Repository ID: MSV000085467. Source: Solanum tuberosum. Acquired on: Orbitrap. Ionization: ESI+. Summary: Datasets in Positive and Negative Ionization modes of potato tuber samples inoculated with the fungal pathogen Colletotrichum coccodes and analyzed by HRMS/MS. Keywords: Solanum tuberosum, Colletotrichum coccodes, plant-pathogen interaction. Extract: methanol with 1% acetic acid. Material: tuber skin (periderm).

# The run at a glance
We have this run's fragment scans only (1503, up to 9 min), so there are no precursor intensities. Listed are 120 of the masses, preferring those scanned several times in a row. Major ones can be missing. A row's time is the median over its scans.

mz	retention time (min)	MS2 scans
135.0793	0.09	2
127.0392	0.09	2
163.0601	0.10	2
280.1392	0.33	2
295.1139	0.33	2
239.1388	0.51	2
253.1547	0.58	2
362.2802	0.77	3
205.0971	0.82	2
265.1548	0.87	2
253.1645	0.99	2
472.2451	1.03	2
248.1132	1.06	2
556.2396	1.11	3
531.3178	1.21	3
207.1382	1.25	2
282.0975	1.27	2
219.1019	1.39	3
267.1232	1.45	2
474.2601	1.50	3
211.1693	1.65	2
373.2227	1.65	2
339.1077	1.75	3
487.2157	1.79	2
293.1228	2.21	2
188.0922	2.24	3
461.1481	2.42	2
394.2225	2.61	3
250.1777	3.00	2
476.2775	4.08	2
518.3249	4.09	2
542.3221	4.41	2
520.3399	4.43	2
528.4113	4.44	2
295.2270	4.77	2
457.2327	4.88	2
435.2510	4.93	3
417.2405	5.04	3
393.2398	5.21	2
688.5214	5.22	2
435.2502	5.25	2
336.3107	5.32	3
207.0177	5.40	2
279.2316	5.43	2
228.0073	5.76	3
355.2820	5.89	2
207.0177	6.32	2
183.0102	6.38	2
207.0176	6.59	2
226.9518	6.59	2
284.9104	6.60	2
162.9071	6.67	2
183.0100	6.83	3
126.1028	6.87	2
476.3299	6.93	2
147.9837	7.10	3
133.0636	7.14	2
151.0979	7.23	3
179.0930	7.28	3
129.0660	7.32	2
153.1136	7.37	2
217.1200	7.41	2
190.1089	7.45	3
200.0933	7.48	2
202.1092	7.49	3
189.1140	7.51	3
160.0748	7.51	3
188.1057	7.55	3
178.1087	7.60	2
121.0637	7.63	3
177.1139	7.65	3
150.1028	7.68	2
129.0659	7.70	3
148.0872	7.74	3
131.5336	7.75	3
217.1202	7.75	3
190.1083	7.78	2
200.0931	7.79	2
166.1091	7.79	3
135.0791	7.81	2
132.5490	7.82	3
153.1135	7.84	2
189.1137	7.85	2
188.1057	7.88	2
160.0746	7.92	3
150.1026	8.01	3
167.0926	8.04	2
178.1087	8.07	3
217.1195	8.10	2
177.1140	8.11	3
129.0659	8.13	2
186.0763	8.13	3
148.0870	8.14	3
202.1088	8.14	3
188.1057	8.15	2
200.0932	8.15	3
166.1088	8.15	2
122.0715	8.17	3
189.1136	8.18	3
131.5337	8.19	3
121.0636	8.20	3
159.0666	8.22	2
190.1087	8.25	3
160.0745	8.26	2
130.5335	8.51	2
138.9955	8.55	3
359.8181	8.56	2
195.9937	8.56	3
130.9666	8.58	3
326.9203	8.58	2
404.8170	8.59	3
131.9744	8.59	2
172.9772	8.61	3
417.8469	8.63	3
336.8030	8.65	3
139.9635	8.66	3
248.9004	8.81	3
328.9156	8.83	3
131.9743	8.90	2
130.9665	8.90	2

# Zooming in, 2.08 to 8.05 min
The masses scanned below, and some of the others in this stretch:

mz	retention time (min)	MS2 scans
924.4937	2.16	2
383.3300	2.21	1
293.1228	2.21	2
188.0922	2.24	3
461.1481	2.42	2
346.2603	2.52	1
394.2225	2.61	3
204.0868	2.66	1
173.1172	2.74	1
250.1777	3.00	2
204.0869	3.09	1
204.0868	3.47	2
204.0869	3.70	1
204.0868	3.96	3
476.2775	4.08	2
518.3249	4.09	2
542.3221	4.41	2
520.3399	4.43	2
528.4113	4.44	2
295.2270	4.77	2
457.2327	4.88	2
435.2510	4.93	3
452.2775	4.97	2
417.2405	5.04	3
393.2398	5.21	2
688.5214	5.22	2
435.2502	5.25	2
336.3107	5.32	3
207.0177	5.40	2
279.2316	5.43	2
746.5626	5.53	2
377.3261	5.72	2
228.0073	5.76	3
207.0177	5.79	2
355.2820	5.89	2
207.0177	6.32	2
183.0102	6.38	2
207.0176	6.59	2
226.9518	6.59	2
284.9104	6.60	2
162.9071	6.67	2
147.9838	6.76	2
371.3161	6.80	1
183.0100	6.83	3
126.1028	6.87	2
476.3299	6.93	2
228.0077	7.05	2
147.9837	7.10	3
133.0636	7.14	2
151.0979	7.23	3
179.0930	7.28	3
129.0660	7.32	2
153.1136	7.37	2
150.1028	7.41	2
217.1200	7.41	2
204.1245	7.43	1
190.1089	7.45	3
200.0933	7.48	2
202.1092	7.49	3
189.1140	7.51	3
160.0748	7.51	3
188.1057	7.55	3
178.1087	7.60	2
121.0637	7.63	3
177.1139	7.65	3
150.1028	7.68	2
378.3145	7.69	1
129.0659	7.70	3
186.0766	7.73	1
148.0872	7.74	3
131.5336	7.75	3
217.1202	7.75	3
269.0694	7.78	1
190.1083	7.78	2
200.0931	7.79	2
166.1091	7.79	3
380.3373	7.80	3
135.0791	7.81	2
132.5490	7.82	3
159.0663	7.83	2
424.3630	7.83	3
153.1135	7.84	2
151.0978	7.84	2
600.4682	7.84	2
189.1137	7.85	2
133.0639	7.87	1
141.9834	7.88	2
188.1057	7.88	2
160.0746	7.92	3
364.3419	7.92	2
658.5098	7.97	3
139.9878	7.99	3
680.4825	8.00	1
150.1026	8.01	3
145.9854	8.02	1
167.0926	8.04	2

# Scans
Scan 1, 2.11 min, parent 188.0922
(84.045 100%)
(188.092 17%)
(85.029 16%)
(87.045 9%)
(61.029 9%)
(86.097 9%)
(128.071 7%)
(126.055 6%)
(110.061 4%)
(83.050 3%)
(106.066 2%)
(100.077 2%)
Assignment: Ion formula C8H14NO4+; adduct and structure open.
Assigned peaks:
m/z 61.029 C2H5O2+
m/z 84.045 C4H6NO+
m/z 85.029 C4H5O2+
m/z 86.097 C5H12N+
m/z 87.045 C4H7O2+
m/z 126.055 C6H8NO2+
m/z 128.071 C6H10NO2+
m/z 188.092 C8H14NO4+ precursor
Candidates for C8H15NO5 [M+H-H2O]+, with the chance of each:
2-(Acetylamino)-2,6-Dideoxy-Alpha-Galactopyranose, CC(=O)NC1C(O)OC(C)C(O)C1O, p=44%
N-(3,4,5-trihydroxy-6-methyloxan-2-yl)acetamide, CC(=O)NC1OC(C)C(O)C(O)C1O, p=5%
not listed, p=51%

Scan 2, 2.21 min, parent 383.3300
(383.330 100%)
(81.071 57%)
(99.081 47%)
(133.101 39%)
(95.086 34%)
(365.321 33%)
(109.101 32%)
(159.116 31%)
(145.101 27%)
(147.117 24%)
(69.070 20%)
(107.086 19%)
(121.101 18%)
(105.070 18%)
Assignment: Ion formula C27H43O+; adduct and structure open. Class: Steroids and steroid derivatives.
Assigned peaks:
m/z 69.070 C5H9+
m/z 81.071 C6H9+
m/z 95.086 C7H11+
m/z 99.081 C6H11O+
m/z 105.070 C8H9+
m/z 107.086 C8H11+
m/z 109.101 C8H13+
m/z 121.101 C9H13+
m/z 133.101 C10H13+
m/z 145.101 C11H13+
m/z 147.117 C11H15+
m/z 159.116 C12H15+
m/z 365.321 C27H41+
m/z 383.330 C27H43O+ precursor

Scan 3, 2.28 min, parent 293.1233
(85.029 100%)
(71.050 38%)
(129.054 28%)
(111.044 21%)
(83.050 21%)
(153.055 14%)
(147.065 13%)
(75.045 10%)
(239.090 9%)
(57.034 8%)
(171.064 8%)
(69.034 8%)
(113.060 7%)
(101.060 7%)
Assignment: Ion formula C12H21O8+; adduct and structure open.
Assigned peaks:
m/z 57.034 C3H5O+
m/z 69.034 C4H5O+
m/z 71.050 C4H7O+
m/z 75.045 C3H7O2+
m/z 83.050 C5H7O+
m/z 85.029 C4H5O2+
m/z 101.060 C5H9O2+
m/z 111.044 C6H7O2+
m/z 113.060 C6H9O2+
m/z 129.054 C6H9O3+
m/z 147.065 C6H11O4+
m/z 153.055 C8H9O3+

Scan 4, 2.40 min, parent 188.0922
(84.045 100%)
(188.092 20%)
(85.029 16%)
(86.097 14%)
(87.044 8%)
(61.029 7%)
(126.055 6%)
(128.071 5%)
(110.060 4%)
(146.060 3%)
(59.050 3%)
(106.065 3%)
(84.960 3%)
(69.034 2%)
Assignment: Ion formula C8H14NO4+; adduct and structure open.
Assigned peaks:
m/z 61.029 C2H5O2+
m/z 84.045 C4H6NO+
m/z 85.029 C4H5O2+
m/z 86.097 C5H12N+
m/z 87.044 C4H7O2+
m/z 110.060 C6H8NO+
m/z 126.055 C6H8NO2+
m/z 128.071 C6H10NO2+
m/z 188.092 C8H14NO4+ precursor
Candidates for C8H15NO5 [M+H-H2O]+, with the chance of each:
2-(Acetylamino)-2,6-Dideoxy-Alpha-Galactopyranose, CC(=O)NC1C(O)OC(C)C(O)C1O, p=44%
N-(3,4,5-trihydroxy-6-methyloxan-2-yl)acetamide, CC(=O)NC1OC(C)C(O)C(O)C1O, p=5%
not listed, p=51%

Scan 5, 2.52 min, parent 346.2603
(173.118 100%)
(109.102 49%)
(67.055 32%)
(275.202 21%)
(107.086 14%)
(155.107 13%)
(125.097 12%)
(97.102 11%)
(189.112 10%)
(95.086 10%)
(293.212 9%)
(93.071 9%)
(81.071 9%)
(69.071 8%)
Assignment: Ion C18H36NO5+, likely [M+NH4]+ of C18H32O5; structure open. Class: Fatty Acyls.
Assigned peaks:
m/z 69.071 C5H9+
m/z 81.071 C6H9+
m/z 93.071 C7H9+
m/z 95.086 C7H11+
m/z 97.102 C7H13+
m/z 107.086 C8H11+
m/z 109.102 C8H13+
m/z 125.097 C8H13O+
m/z 155.107 C9H15O2+
m/z 173.118 C9H17O3+
m/z 189.112 C9H17O4+
m/z 275.202 C18H27O2+
m/z 293.212 C18H29O3+

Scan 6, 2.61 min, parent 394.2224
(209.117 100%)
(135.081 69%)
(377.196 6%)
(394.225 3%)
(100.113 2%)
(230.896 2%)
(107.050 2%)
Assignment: [M+NH4]+ of C21H28O6: Bisphenol A bis(2,3-dihydroxypropyl) ether, CC(C)(c1ccc(OCC(O)CO)cc1)c1ccc(OCC(O)CO)cc1. Class: Benzene and substituted derivatives.
Assigned peaks:
m/z 135.081 C9H11O+
m/z 209.117 C12H17O3+ (*C(C)(C)c1ccc(OCC(O)CO)cc1)
m/z 377.196 C21H29O6+
m/z 394.225 C21H32NO6+ precursor
Candidates for C21H28O6 [M+NH4]+, with the chance of each:
Bisphenol A bis(2,3-dihydroxypropyl) ether, CC(C)(c1ccc(OCC(O)CO)cc1)c1ccc(OCC(O)CO)cc1, p=93%
not listed, p=7%

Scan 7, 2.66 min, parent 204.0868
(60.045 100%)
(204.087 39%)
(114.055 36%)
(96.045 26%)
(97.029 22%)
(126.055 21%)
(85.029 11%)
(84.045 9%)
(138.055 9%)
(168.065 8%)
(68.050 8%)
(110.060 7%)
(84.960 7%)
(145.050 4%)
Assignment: Ion formula C8H14NO5+; adduct and structure open. Class: Organooxygen compounds.
Assigned peaks:
m/z 60.045 C2H6NO+
m/z 68.050 C4H6N+
m/z 84.045 C4H6NO+
m/z 85.029 C4H5O2+
m/z 96.045 C5H6NO+
m/z 97.029 C5H5O2+
m/z 110.060 C6H8NO+
m/z 114.055 C5H8NO2+
m/z 126.055 C6H8NO2+
m/z 138.055 C7H8NO2+
m/z 168.065 C8H10NO3+
m/z 204.087 C8H14NO5+ precursor

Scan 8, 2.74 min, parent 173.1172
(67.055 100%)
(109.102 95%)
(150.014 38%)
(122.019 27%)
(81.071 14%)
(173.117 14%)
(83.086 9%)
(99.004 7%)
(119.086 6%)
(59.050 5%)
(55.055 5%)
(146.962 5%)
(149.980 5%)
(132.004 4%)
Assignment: Ion C9H17O3+, likely [M+H]+ of C9H16O3; structure open.
Assigned peaks:
m/z 55.055 C4H7+
m/z 59.050 C3H7O+
m/z 67.055 C5H7+
m/z 81.071 C6H9+
m/z 83.086 C6H11+
m/z 109.102 C8H13+
m/z 119.086 C9H11+
m/z 173.117 C9H17O3+ precursor
Candidates for C9H16O3 [M+H]+, with the chance of each:
FA 9:1+1O, O=CCCCCCCCC(=O)O, p=11%
not listed, p=89%

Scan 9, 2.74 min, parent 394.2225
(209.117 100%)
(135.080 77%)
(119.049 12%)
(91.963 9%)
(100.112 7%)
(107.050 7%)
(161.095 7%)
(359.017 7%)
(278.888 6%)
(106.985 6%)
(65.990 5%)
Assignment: [M+NH4]+ of C21H28O6: Bisphenol A bis(2,3-dihydroxypropyl) ether, CC(C)(c1ccc(OCC(O)CO)cc1)c1ccc(OCC(O)CO)cc1. Class: Benzene and substituted derivatives.
Assigned peaks:
m/z 107.050 C7H7O+
m/z 119.049 C8H7O+
m/z 135.080 C9H11O+
m/z 209.117 C12H17O3+ (*C(C)(C)c1ccc(OCC(O)CO)cc1)
Candidates for C21H28O6 [M+NH4]+, with the chance of each:
Bisphenol A bis(2,3-dihydroxypropyl) ether, CC(C)(c1ccc(OCC(O)CO)cc1)c1ccc(OCC(O)CO)cc1, p=90%
not listed, p=10%

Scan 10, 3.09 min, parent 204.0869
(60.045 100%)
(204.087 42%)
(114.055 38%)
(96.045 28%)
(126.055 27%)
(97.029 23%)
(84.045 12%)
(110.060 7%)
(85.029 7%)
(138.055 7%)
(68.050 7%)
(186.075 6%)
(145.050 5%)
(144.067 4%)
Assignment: Ion formula C8H14NO5+; adduct and structure open. Class: Organooxygen compounds.
Assigned peaks:
m/z 60.045 C2H6NO+
m/z 68.050 C4H6N+
m/z 84.045 C4H6NO+
m/z 85.029 C4H5O2+
m/z 96.045 C5H6NO+
m/z 97.029 C5H5O2+
m/z 110.060 C6H8NO+
m/z 114.055 C5H8NO2+
m/z 126.055 C6H8NO2+
m/z 138.055 C7H8NO2+
m/z 144.067 C6H10NO3+
m/z 145.050 C6H9O4+
m/z 204.087 C8H14NO5+ precursor

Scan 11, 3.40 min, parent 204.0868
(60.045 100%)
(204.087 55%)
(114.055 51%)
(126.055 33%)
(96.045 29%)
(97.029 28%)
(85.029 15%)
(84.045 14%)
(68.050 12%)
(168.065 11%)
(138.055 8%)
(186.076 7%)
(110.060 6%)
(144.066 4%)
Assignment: Level 3: related to the [M+H-H2O]+ ion of Glucosamine, NC1C(O)OC(CO)C(O)C1O, with +C2H2O (+42.0106 Da). 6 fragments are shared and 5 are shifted. Ion formula C8H14NO5+. The link is tentative.
Assigned peaks:
m/z 60.045 C2H6NO+
m/z 68.050 C4H6N+
m/z 84.045 C4H6NO+
m/z 85.029 C4H5O2+
m/z 96.045 C5H6NO+
m/z 97.029 C5H5O2+
m/z 110.060 C6H8NO+
m/z 114.055 C5H8NO2+
m/z 126.055 C6H8NO2+
m/z 138.055 C7H8NO2+
m/z 144.066 C6H10NO3+
m/z 168.065 C8H10NO3+
m/z 186.076 C8H12NO4+
m/z 204.087 C8H14NO5+ precursor

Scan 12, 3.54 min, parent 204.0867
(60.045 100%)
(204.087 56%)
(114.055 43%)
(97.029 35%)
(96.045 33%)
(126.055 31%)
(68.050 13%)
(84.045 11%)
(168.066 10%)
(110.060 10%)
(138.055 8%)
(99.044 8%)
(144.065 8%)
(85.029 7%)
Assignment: Ion formula C8H14NO5+; adduct and structure open. Class: Organooxygen compounds.
Assigned peaks:
m/z 60.045 C2H6NO+
m/z 68.050 C4H6N+
m/z 84.045 C4H6NO+
m/z 85.029 C4H5O2+
m/z 96.045 C5H6NO+
m/z 97.029 C5H5O2+
m/z 99.044 C5H7O2+
m/z 110.060 C6H8NO+
m/z 114.055 C5H8NO2+
m/z 126.055 C6H8NO2+
m/z 138.055 C7H8NO2+
m/z 144.065 C6H10NO3+
m/z 168.066 C8H10NO3+
m/z 204.087 C8H14NO5+ precursor

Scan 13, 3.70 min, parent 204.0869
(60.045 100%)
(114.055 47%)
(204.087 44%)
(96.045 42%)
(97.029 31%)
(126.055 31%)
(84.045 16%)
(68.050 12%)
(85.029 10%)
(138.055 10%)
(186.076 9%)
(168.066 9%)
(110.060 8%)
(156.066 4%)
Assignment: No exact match. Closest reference: Glucosamine, NC1C(O)OC(CO)C(O)C1O ([M+H-H2O]+ 162.0761), shifted by +42.0106 (+C2H2O). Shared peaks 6, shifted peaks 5. That gives C8H14NO5+. Treat the relationship as a lead only.
Assigned peaks:
m/z 60.045 C2H6NO+
m/z 68.050 C4H6N+
m/z 84.045 C4H6NO+
m/z 85.029 C4H5O2+
m/z 96.045 C5H6NO+
m/z 97.029 C5H5O2+
m/z 110.060 C6H8NO+
m/z 114.055 C5H8NO2+
m/z 126.055 C6H8NO2+
m/z 138.055 C7H8NO2+
m/z 156.066 C7H10NO3+
m/z 168.066 C8H10NO3+
m/z 186.076 C8H12NO4+
m/z 204.087 C8H14NO5+ precursor

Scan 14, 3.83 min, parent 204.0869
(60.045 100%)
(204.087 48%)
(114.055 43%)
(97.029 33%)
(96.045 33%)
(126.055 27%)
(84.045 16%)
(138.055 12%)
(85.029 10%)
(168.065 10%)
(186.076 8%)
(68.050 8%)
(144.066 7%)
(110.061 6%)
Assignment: Ion formula C8H14NO5+; adduct and structure open. Class: Organooxygen compounds.
Assigned peaks:
m/z 60.045 C2H6NO+
m/z 68.050 C4H6N+
m/z 84.045 C4H6NO+
m/z 85.029 C4H5O2+
m/z 96.045 C5H6NO+
m/z 97.029 C5H5O2+
m/z 110.061 C6H8NO+
m/z 114.055 C5H8NO2+
m/z 126.055 C6H8NO2+
m/z 138.055 C7H8NO2+
m/z 144.066 C6H10NO3+
m/z 168.065 C8H10NO3+
m/z 186.076 C8H12NO4+
m/z 204.087 C8H14NO5+ precursor

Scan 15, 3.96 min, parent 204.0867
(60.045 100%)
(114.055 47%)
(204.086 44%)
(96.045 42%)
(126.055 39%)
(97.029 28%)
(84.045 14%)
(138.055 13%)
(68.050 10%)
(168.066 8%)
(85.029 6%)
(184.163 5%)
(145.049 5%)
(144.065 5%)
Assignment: Level 3: related to the [M+H-H2O]+ ion of Glucosamine, NC1C(O)OC(CO)C(O)C1O, with +C2H2O (+42.0106 Da). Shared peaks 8, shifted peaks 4. Ion formula C8H14NO5+. The scaffold is a hypothesis.
Assigned peaks:
m/z 60.045 C2H6NO+
m/z 68.050 C4H6N+
m/z 84.045 C4H6NO+
m/z 85.029 C4H5O2+
m/z 96.045 C5H6NO+
m/z 97.029 C5H5O2+
m/z 114.055 C5H8NO2+
m/z 126.055 C6H8NO2+
m/z 138.055 C7H8NO2+
m/z 144.065 C6H10NO3+
m/z 145.049 C6H9O4+
m/z 168.066 C8H10NO3+
m/z 204.086 C8H14NO5+ precursor

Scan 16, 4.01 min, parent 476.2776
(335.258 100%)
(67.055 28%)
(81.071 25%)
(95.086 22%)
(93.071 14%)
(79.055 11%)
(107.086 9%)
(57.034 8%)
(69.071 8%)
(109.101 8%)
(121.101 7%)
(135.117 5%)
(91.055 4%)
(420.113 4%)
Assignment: lysophosphatidylethanolamine; LPE 18:3; C23H42NO7P; [M+H]+.
Assigned peaks:
m/z 57.034 C3H5O+
m/z 67.055 C5H7+
m/z 69.071 C5H9+
m/z 79.055 C6H7+
m/z 81.071 C6H9+
m/z 93.071 C7H9+
m/z 95.086 C7H11+
m/z 107.086 C8H11+
m/z 109.101 C8H13+
m/z 121.101 C9H13+
m/z 135.117 C10H15+
m/z 335.258 C21H35O3+

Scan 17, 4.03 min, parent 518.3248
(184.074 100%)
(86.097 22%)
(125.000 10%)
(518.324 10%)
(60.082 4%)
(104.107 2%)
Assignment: lysophosphatidylcholine; LPC 18:3; C26H48NO7P; [M+H]+.
Assigned peaks:
m/z 60.082 C3H10N+
m/z 86.097 C5H12N+
m/z 125.000 C2H6O4P+
m/z 184.074 C5H15NO4P+
m/z 518.324 C26H49NO7P+ precursor

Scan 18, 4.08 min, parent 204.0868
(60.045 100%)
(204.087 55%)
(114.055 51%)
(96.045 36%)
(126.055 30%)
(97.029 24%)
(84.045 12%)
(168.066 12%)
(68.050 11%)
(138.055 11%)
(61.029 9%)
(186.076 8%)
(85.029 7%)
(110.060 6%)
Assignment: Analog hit: Glucosamine | NC1C(O)OC(CO)C(O)C1O | [M+H-H2O]+ | delta +42.0106 | +C2H2O. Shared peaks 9, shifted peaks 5. Ion formula C8H14NO5+. The scaffold is a hypothesis.
Assigned peaks:
m/z 60.045 C2H6NO+
m/z 61.029 C2H5O2+
m/z 68.050 C4H6N+
m/z 84.045 C4H6NO+
m/z 85.029 C4H5O2+
m/z 96.045 C5H6NO+
m/z 97.029 C5H5O2+
m/z 110.060 C6H8NO+
m/z 114.055 C5H8NO2+
m/z 126.055 C6H8NO2+
m/z 138.055 C7H8NO2+
m/z 168.066 C8H10NO3+
m/z 186.076 C8H12NO4+
m/z 204.087 C8H14NO5+ precursor

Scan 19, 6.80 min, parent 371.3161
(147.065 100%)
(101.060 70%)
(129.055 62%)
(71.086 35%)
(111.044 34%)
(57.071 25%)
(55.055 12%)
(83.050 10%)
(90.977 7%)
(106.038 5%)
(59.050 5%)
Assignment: [M+H]+, C22H42O4, CCCCC(CC)COC(=O)CCCCC(=O)OCC(CC)CCCC, Di(2-ethylhexyl) adipate [level 2] Isomers are not excluded. (Lipids and lipid-like molecules / Fatty Acyls).
Assigned peaks:
m/z 55.055 C4H7+
m/z 57.071 C4H9+ (*CCCC)
m/z 71.086 C5H11+
m/z 83.050 C5H7O+
m/z 101.060 C5H9O2+
m/z 111.044 C6H7O2+
m/z 129.055 C6H9O3+
m/z 147.065 C6H11O4+

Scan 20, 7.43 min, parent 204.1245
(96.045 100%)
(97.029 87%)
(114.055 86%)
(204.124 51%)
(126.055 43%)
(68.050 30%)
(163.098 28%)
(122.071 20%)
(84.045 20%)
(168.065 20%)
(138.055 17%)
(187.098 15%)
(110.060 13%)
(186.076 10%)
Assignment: Tentative composition C9H18NO4+.
Assigned peaks:
m/z 68.050 C4H6N+
m/z 84.045 C4H6NO+
m/z 96.045 C5H6NO+
m/z 97.029 C5H5O2+
m/z 110.060 C6H8NO+
m/z 114.055 C5H8NO2+
m/z 126.055 C6H8NO2+
m/z 138.055 C7H8NO2+
m/z 163.098 C7H15O4+
m/z 187.098 C9H15O4+
m/z 204.124 C9H18NO4+ precursor

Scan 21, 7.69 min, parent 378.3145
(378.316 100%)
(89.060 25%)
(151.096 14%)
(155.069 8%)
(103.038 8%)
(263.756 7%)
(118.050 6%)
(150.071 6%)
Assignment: By mass alone: 118.050 C4H8NO3+, 103.038 C4H7O3+, 89.060 C4H9O2+. Commonly read as 89.060 (polyethylene glycol unit), though other structures fit. Formula: undetermined. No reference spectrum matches.

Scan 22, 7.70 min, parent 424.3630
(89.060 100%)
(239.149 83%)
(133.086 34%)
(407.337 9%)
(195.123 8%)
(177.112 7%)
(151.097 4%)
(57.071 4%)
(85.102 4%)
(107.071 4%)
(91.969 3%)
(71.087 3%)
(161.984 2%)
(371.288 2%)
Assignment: Likely Laureth-5, CCCCCCCCCCCCOCCOCCOCCOCCOCCO or a close isomer (C22H46O6, [M+NH4]+). Class: Organooxygen compounds.
Assigned peaks:
m/z 57.071 C4H9+
m/z 151.097 C6H15O4+
m/z 195.123 C8H19O5+
m/z 239.149 C10H23O6+
m/z 407.337 C22H47O6+
Candidates for C22H46O6 [M+NH4]+, with the chance of each:
Laureth-5, CCCCCCCCCCCCOCCOCCOCCOCCOCCO, p=48%
CCCCCCCCCCC(C)OCCOCCOCCOCCOCCO, p=17%
CCCCCCCCCC(CC)OCCOCCOCCOCCOCCO, p=9%
CCCCCCCC(CCCC)OCCOCCOCCOCCOCCO, p=4%
not listed, p=22%

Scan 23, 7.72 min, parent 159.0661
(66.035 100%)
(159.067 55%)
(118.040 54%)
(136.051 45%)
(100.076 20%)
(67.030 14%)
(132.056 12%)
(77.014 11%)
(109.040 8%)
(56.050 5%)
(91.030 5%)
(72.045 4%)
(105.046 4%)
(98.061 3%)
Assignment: Tentative composition C8H7N4+.
Assigned peaks:
m/z 66.035 C4H4N+
m/z 67.030 C3H3N2+
m/z 77.014 C4HN2+
m/z 91.030 C5H3N2+
m/z 105.046 C6H5N2+
m/z 118.040 C6H4N3+
m/z 132.056 C7H6N3+
m/z 159.067 C8H7N4+ precursor

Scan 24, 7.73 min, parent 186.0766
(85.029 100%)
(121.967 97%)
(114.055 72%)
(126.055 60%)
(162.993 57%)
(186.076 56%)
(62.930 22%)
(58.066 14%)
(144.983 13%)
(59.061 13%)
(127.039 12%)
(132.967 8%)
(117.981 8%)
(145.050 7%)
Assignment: Tentative composition C8H12NO4+. Another ion of the same compound would help confirm this.
Assigned peaks:
m/z 58.066 C3H8N+
m/z 85.029 C4H5O2+
m/z 114.055 C5H8NO2+
m/z 126.055 C6H8NO2+
m/z 127.039 C6H7O3+
m/z 145.050 C6H9O4+
m/z 186.076 C8H12NO4+ precursor

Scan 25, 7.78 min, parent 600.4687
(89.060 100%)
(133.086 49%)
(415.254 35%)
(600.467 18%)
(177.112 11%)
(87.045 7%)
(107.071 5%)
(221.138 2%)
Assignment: Likely Polidocanol, CCCCCCCCCCCCOCCOCCOCCOCCOCCOCCOCCOCCOCCO or a close isomer (C30H62O10, [M+NH4]+). Class: Organooxygen compounds.
Assigned peaks:
m/z 87.045 C4H7O2+
m/z 89.060 C4H9O2+
m/z 107.071 C4H11O3+
m/z 133.086 C6H13O3+
m/z 177.112 C8H17O4+
m/z 415.254 C18H39O10+
m/z 600.467 C30H66NO10+ precursor

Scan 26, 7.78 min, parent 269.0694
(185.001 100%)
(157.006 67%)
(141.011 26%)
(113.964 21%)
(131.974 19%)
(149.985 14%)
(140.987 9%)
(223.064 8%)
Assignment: Likely calcium adduct ion: CaC9H18O5Na+.

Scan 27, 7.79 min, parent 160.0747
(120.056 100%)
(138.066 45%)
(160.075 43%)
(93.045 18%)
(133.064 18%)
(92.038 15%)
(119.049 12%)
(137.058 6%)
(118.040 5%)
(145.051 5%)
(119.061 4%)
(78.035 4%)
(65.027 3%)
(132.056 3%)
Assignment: Losses from the precursor: HCN to 133.064. By mass alone: 93.045 C5H5N2+. Formula: undetermined. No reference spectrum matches.

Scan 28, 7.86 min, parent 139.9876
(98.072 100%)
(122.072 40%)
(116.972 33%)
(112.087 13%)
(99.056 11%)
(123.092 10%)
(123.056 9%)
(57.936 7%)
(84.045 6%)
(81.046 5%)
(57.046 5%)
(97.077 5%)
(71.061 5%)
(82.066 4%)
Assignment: Formula: undetermined. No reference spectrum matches.

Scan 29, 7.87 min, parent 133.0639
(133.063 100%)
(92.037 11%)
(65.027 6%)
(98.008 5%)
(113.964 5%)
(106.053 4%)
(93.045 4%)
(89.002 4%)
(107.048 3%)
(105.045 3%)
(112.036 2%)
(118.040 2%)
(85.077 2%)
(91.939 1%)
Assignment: Losses from the precursor: HCN to 106.053. By mass alone: 118.040 C6H4N3+, 105.045 C6H5N2+, 93.045 C5H5N2+. Formula: undetermined. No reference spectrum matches.

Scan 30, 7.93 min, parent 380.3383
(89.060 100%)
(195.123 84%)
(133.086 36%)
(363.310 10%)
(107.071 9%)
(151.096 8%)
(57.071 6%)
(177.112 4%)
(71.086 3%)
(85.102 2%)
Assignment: [M+NH4]+ of C20H42O5; a weak lead is 3,6,9,12-Tetraoxatetracosan-1-ol, CCCCCCCCCCCCOCCOCCOCCOCCO or something close to it. Class: Organooxygen compounds.
Assigned peaks:
m/z 57.071 C4H9+
m/z 107.071 C4H11O3+
m/z 151.096 C6H15O4+
m/z 195.123 C8H19O5+
m/z 363.310 C20H43O5+

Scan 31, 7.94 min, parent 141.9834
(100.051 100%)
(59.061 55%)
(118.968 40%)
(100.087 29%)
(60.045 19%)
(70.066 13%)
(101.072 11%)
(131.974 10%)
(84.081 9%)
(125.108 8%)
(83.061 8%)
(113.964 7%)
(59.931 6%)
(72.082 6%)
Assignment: Formula: undetermined. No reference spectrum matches.

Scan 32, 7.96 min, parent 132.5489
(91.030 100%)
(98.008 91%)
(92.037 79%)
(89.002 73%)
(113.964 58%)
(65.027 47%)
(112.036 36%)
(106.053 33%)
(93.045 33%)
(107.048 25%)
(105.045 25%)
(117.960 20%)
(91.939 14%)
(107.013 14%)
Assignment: Formula: undetermined. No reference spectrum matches.

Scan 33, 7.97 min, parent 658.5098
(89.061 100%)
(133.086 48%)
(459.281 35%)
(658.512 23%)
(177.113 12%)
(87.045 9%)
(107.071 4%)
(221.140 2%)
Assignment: Ion C33H72NO11+, likely [M+NH4]+ of C33H68O11; structure open. Class: Organooxygen compounds.
Assigned peaks:
m/z 87.045 C4H7O2+
m/z 89.061 C4H9O2+
m/z 133.086 C6H13O3+
m/z 177.113 C8H17O4+
m/z 459.281 C20H43O11+
m/z 658.512 C33H72NO11+ precursor
Candidates for C33H68O11 [M+NH4]+, with the chance of each:
C13-Alcohol-10-ethoxylate, CCCCCCCCCCCCCOCCOCCOCCOCCOCCOCCOCCOCCOCCOCCO, p=23%
CCCCCCCCCCCC(C)OCCOCCOCCOCCOCCOCCOCCOCCOCCOCCO, p=20%
CC(C)CCCCCCCCCCOCCOCCOCCOCCOCCOCCOCCOCCOCCOCCO, p=5%
not listed, p=52%

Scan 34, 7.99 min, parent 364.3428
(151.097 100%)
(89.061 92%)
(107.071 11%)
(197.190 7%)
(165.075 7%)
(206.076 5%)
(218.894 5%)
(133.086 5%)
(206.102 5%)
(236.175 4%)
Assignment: [M+NH4]+ of C20H42O4; a weak lead is 2-[2-(2-tetradecoxyethoxy)ethoxy]ethanol, CCCCCCCCCCCCCCOCCOCCOCCO or something close to it. Class: Organooxygen compounds.
Assigned peaks:
m/z 107.071 C4H11O3+
m/z 151.097 C6H15O4+
m/z 197.190 C13H25O+

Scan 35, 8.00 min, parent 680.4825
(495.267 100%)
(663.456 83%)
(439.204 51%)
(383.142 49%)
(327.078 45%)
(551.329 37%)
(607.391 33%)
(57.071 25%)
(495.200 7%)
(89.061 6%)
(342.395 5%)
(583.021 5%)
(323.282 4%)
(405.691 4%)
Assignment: Likely Tris(2,4-di-tert-butylphenyl)phosphate, CC(C)(C)c1ccc(OP(=O)(Oc2ccc(C(C)(C)C)cc2C(C)(C)C)Oc2ccc(C(C)(C)C)cc2C(C)(C)C)c(C(C)(C)C)c1 (C42H63O4P, [M+NH4]+). Class: Organic phosphoric acids and derivatives.
Assigned peaks:
m/z 57.071 C4H9+ (*C(C)(C)C)
m/z 327.078 C18H16O4P+
m/z 383.142 C22H24O4P+
m/z 439.204 C26H32O4P+
m/z 495.267 C30H40O4P+
m/z 551.329 C34H48O4P+
m/z 607.391 C38H56O4P+
m/z 663.456 C42H64O4P+
Candidates for C42H63O4P [M+NH4]+, with the chance of each:
Tris(2,4-di-tert-butylphenyl)phosphate, CC(C)(C)c1ccc(OP(=O)(Oc2ccc(C(C)(C)C)cc2C(C)(C)C)Oc2ccc(C(C)(C)C)cc2C(C)(C)C)c(C(C)(C)C)c1, p=83%
not listed, p=17%

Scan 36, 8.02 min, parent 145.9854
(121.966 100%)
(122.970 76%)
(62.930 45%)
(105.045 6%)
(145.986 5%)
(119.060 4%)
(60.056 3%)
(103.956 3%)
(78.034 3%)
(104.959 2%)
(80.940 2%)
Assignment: Likely inorganic or metal-containing ion.

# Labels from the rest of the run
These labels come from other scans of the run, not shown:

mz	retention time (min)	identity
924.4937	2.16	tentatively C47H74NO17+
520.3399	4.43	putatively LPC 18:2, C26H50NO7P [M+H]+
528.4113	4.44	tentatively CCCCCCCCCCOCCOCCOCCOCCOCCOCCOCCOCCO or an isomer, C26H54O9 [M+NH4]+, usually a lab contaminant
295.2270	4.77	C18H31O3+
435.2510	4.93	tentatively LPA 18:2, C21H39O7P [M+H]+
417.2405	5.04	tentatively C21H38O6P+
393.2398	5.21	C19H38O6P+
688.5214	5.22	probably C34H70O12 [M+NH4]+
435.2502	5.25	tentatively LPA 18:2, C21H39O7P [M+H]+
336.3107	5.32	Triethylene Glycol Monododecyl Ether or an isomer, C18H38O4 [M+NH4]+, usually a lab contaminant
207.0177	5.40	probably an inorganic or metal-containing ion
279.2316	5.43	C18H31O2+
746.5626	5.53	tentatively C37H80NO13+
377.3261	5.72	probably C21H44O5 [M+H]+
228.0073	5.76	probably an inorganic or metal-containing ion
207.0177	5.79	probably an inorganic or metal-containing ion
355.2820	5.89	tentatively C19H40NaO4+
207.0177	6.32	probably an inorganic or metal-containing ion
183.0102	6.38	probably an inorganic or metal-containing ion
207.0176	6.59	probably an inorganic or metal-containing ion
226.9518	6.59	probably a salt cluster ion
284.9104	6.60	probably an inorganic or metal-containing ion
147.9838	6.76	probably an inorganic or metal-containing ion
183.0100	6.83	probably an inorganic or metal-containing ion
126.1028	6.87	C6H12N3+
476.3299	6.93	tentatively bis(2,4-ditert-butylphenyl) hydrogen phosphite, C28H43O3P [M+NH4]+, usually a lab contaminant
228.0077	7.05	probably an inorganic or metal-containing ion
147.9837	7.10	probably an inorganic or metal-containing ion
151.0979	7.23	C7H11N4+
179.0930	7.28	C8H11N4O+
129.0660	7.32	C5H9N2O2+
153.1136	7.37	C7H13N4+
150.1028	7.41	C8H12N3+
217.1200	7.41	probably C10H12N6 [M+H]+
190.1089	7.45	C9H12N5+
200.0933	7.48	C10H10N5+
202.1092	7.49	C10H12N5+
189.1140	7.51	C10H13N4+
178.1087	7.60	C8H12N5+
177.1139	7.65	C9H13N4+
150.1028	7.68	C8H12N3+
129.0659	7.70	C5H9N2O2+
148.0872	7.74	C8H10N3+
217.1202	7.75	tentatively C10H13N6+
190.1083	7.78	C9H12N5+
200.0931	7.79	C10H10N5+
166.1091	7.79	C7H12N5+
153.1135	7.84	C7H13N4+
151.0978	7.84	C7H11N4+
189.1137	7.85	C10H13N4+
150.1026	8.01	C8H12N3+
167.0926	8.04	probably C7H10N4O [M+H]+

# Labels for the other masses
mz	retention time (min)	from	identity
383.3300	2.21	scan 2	C27H43O+
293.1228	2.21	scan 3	C12H21O8+
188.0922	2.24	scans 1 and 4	C8H14NO4+
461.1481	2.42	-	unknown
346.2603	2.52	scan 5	probably C18H32O5 [M+NH4]+
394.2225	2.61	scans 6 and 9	Bisphenol A bis(2,3-dihydroxypropyl) ether, C21H28O6 [M+NH4]+, usually a lab contaminant
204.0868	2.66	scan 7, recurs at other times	C8H14NO5+ (perhaps background, or a peak's tail)
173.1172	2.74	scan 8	probably C9H16O3 [M+H]+
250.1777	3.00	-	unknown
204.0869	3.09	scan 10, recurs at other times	C8H14NO5+ (perhaps background, or a peak's tail)
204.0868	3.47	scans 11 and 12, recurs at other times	C8H14NO5+ (perhaps background, or a peak's tail)
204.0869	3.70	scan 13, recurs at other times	C8H14NO5+ (perhaps background, or a peak's tail)
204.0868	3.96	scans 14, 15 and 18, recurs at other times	C8H14NO5+ (perhaps background, or a peak's tail)
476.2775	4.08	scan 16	LPE 18:3, C23H42NO7P [M+H]+
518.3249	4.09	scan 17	LPC 18:3, C26H48NO7P [M+H]+
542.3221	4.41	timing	probably [M+Na]+ of the molecule that gives 520.3399 (putatively LPC 18:2)
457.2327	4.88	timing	probably [M+Na]+ of the molecule that gives 435.2510 (tentatively LPA 18:2)
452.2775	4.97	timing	probably [M+NH4]+ of the molecule that gives 435.2510 (tentatively LPA 18:2)
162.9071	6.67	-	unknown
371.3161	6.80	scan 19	putatively Di(2-ethylhexyl) adipate, C22H42O4 [M+H]+, usually a lab contaminant
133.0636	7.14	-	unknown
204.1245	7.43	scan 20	tentatively C9H18NO4+
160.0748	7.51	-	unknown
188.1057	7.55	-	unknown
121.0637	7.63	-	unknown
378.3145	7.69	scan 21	unknown
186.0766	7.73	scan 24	tentatively C8H12NO4+
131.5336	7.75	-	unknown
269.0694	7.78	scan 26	probably a calcium adduct ion
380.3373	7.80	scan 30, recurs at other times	tentatively 3,6,9,12-Tetraoxatetracosan-1-ol or an isomer, C20H42O5 [M+NH4]+, usually a lab contaminant (perhaps background, or a peak's tail)
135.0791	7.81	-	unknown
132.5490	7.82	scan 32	unknown
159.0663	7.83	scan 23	tentatively C8H7N4+
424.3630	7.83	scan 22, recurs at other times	likely Laureth-5 or an isomer, C22H46O6 [M+NH4]+, usually a lab contaminant (perhaps background, or a peak's tail)
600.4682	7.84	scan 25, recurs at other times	likely Polidocanol or an isomer, C30H62O10 [M+NH4]+, usually a lab contaminant (perhaps background, or a peak's tail)
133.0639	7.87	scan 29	unknown
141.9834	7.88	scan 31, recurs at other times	unknown (perhaps background, or a peak's tail)
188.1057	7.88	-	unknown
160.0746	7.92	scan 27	unknown
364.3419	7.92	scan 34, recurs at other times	tentatively 2-[2-(2-tetradecoxyethoxy)ethoxy]ethanol or an isomer, C20H42O4 [M+NH4]+, usually a lab contaminant (perhaps background, or a peak's tail)
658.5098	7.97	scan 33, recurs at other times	probably C33H68O11 [M+NH4]+ (perhaps background, or a peak's tail)
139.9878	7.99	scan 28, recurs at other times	unknown (perhaps background, or a peak's tail)
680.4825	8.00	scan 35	likely Tris(2,4-di-tert-butylphenyl)phosphate, C42H63O4P [M+NH4]+, usually a lab contaminant
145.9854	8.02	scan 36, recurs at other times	probably an inorganic or metal-containing ion (perhaps background, or a peak's tail)

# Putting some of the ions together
- At 4.43 min, 2 masses probably come from one molecule, putatively LPC 18:2 (C26H50NO7P): 520.3399 [M+H]+ and 542.3221 [M+Na]+.
- At 4.93 min, 3 masses probably come from one molecule, tentatively LPA 18:2 (C21H39O7P): 435.2510 [M+H]+, 457.2327 [M+Na]+ and 452.2775 [M+NH4]+.